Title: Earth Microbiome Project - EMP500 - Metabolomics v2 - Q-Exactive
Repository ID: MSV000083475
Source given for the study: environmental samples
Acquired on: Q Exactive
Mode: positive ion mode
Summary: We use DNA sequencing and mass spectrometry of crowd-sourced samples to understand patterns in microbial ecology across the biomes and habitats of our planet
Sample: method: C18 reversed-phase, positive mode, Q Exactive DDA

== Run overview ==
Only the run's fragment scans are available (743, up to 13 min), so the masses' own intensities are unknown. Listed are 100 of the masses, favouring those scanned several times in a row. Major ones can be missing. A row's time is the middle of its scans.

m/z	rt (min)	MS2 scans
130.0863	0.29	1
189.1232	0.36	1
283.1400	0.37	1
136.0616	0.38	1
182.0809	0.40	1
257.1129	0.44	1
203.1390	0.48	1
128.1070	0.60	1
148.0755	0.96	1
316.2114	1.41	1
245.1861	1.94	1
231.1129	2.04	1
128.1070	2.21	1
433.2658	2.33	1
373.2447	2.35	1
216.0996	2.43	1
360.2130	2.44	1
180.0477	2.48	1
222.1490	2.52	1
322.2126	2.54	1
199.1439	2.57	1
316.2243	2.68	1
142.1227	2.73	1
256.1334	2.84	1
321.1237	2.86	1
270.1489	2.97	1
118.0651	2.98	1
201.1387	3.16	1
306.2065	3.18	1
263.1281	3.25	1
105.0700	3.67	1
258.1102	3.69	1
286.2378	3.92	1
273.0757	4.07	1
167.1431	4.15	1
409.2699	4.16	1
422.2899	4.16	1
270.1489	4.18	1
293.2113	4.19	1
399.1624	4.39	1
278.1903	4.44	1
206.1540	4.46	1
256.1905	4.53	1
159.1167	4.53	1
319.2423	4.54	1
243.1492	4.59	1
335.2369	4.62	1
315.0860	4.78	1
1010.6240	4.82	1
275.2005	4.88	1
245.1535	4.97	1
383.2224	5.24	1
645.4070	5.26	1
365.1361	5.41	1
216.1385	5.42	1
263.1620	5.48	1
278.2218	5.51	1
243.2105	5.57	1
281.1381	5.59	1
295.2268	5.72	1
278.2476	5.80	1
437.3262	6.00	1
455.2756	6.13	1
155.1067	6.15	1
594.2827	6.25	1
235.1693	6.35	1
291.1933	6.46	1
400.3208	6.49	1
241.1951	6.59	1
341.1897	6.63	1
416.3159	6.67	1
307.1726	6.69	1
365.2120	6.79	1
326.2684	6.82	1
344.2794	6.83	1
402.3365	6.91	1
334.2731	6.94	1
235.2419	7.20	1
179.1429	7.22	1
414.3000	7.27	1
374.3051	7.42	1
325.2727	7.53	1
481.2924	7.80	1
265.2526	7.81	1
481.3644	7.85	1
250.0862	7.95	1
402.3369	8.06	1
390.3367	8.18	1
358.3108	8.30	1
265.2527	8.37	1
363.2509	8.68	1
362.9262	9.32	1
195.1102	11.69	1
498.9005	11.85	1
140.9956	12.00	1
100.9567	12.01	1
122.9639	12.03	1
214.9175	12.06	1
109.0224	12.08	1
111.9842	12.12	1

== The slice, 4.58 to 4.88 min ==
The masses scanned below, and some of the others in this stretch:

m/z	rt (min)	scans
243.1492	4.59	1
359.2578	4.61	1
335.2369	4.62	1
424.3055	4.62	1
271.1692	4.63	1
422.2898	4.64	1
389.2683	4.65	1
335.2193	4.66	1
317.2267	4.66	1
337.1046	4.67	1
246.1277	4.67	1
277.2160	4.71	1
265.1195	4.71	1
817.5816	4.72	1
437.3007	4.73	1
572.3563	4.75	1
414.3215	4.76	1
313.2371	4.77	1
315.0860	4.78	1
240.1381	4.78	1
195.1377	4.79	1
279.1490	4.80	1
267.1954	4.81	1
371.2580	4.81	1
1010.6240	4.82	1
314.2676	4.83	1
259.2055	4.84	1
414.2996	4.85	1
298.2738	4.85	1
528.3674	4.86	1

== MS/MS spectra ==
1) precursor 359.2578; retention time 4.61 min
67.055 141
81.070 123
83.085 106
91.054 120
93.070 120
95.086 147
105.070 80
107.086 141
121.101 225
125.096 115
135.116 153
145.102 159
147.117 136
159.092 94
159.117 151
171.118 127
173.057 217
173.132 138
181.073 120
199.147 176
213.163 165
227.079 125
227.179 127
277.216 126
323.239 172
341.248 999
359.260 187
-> Peaks explained: 341.248 C23H33O2+, 213.163 C16H21+, 199.147 C15H19+, 145.102 C11H13+, 135.116 C10H15+, 121.101 C9H13+. Composition C23H35O3+; not identified further. Possibly formed in the source. Confidence 0.99.

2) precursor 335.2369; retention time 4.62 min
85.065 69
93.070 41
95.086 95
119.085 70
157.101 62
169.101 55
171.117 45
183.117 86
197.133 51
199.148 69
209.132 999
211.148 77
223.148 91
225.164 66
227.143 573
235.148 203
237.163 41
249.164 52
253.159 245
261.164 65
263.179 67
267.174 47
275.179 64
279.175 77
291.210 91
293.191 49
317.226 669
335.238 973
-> Assigned ions: 317.226 C24H29+, 253.159 C18H21O+, 227.143 C16H19O+, 209.132 C16H17+. Tentative composition C24H31O+. Confidence 0.85.

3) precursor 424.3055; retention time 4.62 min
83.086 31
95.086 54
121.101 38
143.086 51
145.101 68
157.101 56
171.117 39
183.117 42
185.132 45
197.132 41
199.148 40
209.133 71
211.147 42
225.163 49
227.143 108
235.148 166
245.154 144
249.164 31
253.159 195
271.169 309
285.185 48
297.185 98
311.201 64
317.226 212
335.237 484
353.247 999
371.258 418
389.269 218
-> Fragment formulas: 389.269 C24H37O4+, 371.258 C24H35O3+, 353.247 C24H33O2+, 335.237 C24H31O+. Tentatively 7-Ketodeoxycholic acid, CC(CCC(=O)O)C1CCC2C3C(=O)CC4CC(O)CCC4(C)C3CC(O)C12C (C24H38O5, [M+NH4]+). Confidence 0.66. Class: Steroids and steroid derivatives.
Structure candidates for C24H38O5 [M+NH4]+, most likely first:
  7-Ketodeoxycholic acid, CC(CCC(=O)O)C1CCC2C3C(=O)CC4CC(O)CCC4(C)C3CC(O)C12C 66%
  not listed 34%

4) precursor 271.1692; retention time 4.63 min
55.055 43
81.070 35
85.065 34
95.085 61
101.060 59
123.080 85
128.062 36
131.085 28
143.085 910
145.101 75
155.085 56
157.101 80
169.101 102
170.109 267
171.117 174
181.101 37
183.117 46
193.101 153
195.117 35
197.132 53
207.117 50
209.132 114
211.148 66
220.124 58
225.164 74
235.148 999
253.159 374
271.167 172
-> Composition C18H23O2+; not identified further. Confidence 0.99.

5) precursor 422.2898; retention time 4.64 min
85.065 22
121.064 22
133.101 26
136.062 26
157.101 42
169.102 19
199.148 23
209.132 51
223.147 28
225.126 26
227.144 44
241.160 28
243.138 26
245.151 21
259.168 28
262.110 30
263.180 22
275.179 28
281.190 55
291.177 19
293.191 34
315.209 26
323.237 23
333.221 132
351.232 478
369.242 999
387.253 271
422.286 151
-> Peaks explained: 387.253 C24H35O4+, 369.242 C24H33O3+, 351.232 C24H31O2+, 333.221 C24H29O+. [M+NH4]+ of C24H36O5; a weak lead is 3a-7,12-diketo-cholanic-acid, CC(CCC(=O)O)C1CCC2C3C(=O)CC4CC(O)CCC4(C)C3CC(=O)C12C or something close to it. Confidence 0.67. Class: Steroids and steroid derivatives.
Structure candidates for C24H36O5 [M+NH4]+, most likely first:
  3a-7,12-diketo-cholanic-acid, CC(CCC(=O)O)C1CCC2C3C(=O)CC4CC(O)CCC4(C)C3CC(=O)C12C 44%
  not listed 56%

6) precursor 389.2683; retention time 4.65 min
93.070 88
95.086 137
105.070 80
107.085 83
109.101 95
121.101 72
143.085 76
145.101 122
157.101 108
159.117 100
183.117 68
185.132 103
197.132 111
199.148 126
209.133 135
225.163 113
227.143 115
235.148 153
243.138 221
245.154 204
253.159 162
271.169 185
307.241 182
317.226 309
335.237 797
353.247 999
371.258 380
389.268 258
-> Comes out with scan 3, and the two masses fit one molecule, C24H38O5, as [M+NH4]+ there and [M+H-H2O]+ here. So this ion is probably C24H37O4+.

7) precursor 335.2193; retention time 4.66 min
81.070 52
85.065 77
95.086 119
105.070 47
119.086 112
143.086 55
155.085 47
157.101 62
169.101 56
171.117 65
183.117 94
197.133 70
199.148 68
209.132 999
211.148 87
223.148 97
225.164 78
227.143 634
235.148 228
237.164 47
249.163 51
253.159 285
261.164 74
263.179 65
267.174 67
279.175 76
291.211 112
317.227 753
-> Assigned ions: 253.159 C18H21O+, 235.148 C18H19+, 119.086 C9H11+, 95.086 C7H11+. Tentative composition C20H31O4+. Much of the strong signal is not assigned to this ion.

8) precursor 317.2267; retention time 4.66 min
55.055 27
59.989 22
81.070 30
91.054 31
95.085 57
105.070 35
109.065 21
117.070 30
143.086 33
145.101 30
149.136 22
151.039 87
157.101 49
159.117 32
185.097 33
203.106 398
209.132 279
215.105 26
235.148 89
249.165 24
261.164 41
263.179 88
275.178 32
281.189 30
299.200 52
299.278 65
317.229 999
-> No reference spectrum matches. No formula scored well. Neutral losses: C4H8 to 261.164. Small ions: 159.117 C12H15+, 157.101 C12H13+, 143.086 C11H11+, 105.070 C8H9+, 95.085 C7H11+.

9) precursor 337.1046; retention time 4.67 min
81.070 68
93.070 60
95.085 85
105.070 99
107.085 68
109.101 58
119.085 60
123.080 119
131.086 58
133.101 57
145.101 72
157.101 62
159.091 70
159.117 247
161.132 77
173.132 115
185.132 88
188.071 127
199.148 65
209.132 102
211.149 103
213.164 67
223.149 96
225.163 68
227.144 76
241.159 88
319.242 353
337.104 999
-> Tentative composition C18H18NaO5+. This ion alone may not settle the call. Confidence 0.68.

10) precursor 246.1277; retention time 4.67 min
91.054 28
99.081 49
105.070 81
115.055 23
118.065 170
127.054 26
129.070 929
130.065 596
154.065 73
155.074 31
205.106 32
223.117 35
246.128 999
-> Composition C18H16N+; not identified further. Confidence 1.00.

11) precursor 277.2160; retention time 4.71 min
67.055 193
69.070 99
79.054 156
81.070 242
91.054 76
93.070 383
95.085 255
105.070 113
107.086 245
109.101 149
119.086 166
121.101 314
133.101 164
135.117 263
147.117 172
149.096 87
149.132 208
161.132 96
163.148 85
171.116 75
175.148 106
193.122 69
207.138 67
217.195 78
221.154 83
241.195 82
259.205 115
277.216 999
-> Fragments: 135.117 C10H15+, 121.101 C9H13+, 107.086 C8H11+, 95.085 C7H11+, 93.070 C7H9+, 81.070 C6H9+. Composition C18H29O2+; not identified further. Confidence 1.00.

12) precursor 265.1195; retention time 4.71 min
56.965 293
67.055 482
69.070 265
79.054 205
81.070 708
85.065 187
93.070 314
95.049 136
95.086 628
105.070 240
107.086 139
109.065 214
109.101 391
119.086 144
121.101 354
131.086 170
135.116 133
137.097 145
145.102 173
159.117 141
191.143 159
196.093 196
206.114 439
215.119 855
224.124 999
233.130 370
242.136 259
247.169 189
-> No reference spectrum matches. No formula scored well. Small ions: 121.101 C9H13+, 109.101 C8H13+, 95.086 C7H11+, 81.070 C6H9+, 67.055 C5H7+.

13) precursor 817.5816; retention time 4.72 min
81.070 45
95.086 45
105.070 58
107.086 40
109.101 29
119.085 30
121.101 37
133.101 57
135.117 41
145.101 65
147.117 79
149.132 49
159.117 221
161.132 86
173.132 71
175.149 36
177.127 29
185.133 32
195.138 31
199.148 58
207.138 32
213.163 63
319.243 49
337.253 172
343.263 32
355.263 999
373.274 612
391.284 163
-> Assigned product ions: 373.274 C24H37O3+, 355.263 C24H35O2+, 159.117 C12H15+. Composition C48H81O10+; not identified further. Confidence 1.00. Class: Steroids and steroid derivatives.

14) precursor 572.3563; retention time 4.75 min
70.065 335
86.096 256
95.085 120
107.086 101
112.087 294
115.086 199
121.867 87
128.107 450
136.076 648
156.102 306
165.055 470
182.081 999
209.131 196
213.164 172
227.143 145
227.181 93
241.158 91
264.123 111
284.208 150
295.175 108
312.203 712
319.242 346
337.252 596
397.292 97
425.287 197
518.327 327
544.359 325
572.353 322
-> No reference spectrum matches. No formula scored well. Small ions: 156.102 C8H14NO2+, 136.076 C8H10NO+, 128.107 C7H14NO+, 112.087 C5H10N3+, 70.065 C4H8N+.

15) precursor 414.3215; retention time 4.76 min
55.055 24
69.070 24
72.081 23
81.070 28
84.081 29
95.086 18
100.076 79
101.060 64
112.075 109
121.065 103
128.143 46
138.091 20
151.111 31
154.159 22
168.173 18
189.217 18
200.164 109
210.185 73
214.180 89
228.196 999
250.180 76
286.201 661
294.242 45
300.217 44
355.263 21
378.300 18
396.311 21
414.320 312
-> Tentative composition C23H44NO5+. A better scan would help confirm this. Confidence 0.86.

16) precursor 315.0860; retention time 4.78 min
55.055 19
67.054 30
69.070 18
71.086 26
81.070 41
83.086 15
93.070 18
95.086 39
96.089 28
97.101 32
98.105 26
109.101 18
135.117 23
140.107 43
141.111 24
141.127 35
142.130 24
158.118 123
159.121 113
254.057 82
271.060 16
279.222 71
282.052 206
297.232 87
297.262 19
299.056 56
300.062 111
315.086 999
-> Fragments: 299.056 C16H11O6+, 81.070 C6H9+. Tentative composition C17H15O6+.

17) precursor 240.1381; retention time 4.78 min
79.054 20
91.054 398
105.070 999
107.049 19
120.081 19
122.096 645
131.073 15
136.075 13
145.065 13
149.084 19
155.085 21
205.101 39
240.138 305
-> Fragments: 122.096 C8H12N+, 105.070 C8H9+, 91.054 C7H7+. [M+H]+ of C16H17NO, probably 2-phenyl-N-(2-phenylethyl)acetamide, O=C(Cc1ccccc1)NCCc1ccccc1. Confidence 0.72. Class: Benzene and substituted derivatives.
Structure candidates for C16H17NO [M+H]+, most likely first:
  2-phenyl-N-(2-phenylethyl)acetamide, O=C(Cc1ccccc1)NCCc1ccccc1 72%
  not listed 28%

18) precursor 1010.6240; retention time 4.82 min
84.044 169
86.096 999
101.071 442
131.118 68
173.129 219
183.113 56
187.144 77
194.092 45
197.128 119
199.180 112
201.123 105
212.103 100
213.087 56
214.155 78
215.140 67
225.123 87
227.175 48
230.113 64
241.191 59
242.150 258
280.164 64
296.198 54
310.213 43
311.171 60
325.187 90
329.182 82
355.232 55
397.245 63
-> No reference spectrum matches. No formula scored well. Small ions: 173.129 C8H17N2O2+, 131.118 C6H15N2O+, 101.071 C4H9N2O+, 86.096 C5H12N+, 84.044 C4H6NO+.

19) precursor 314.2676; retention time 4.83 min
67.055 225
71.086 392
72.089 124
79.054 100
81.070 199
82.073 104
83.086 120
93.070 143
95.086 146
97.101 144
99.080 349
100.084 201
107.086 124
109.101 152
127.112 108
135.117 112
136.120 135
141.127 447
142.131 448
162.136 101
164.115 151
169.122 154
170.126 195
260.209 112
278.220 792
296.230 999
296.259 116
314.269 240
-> Tentative composition C18H36NO3+. Much of the strong signal is not assigned to this ion.

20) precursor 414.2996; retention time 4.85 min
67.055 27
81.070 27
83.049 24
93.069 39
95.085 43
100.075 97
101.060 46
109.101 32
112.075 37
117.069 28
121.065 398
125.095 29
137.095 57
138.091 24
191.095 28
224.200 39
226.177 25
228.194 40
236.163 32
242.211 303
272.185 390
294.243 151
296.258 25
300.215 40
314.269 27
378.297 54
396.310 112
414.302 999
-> Assigned ions: 294.243 C18H32NO2+, 242.211 C14H28NO2+, 137.095 C9H13O+, 121.065 C8H9O+, 101.060 C5H9O2+, 100.075 C5H10NO+. Tentative composition C26H40NO3+. Confidence 0.52.

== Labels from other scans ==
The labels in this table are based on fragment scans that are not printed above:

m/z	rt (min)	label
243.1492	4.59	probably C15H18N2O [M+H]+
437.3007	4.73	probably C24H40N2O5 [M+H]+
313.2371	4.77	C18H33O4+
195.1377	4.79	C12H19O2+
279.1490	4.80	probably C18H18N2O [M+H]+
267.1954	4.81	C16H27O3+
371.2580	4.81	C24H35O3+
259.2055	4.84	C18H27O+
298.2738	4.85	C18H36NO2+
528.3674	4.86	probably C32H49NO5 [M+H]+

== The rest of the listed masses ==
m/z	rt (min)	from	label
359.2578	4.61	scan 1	C23H35O3+
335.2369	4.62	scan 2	tentatively C24H31O+
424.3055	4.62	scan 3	tentatively 7-Ketodeoxycholic acid, C24H38O5 [M+NH4]+
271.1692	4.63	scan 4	C18H23O2+
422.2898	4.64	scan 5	tentatively 3a-7,12-diketo-cholanic-acid or an isomer, C24H36O5 [M+NH4]+
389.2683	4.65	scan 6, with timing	probably [M+H-H2O]+ of the molecule that gives 424.3055 (tentatively 7-Ketodeoxycholic acid)
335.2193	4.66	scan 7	tentatively C20H31O4+ (the spectrum may be mixed)
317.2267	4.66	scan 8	unlabelled
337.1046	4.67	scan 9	tentatively C18H18NaO5+
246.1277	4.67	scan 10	C18H16N+
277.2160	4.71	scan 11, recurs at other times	C18H29O2+ (perhaps background, or a peak's tail)
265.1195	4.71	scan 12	unlabelled
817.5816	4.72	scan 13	C48H81O10+
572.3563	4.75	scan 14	unlabelled
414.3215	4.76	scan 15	tentatively C23H44NO5+
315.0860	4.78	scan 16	tentatively C17H15O6+
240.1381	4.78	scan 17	likely 2-phenyl-N-(2-phenylethyl)acetamide, C16H17NO [M+H]+
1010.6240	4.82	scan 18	unlabelled
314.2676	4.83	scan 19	tentatively C18H36NO3+ (the spectrum may be mixed)
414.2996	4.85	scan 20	tentatively C26H40NO3+

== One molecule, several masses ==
- At 4.62 min, 2 masses probably come from one molecule, tentatively 7-Ketodeoxycholic acid (C24H38O5): 424.3055 [M+NH4]+ and 389.2683 [M+H-H2O]+.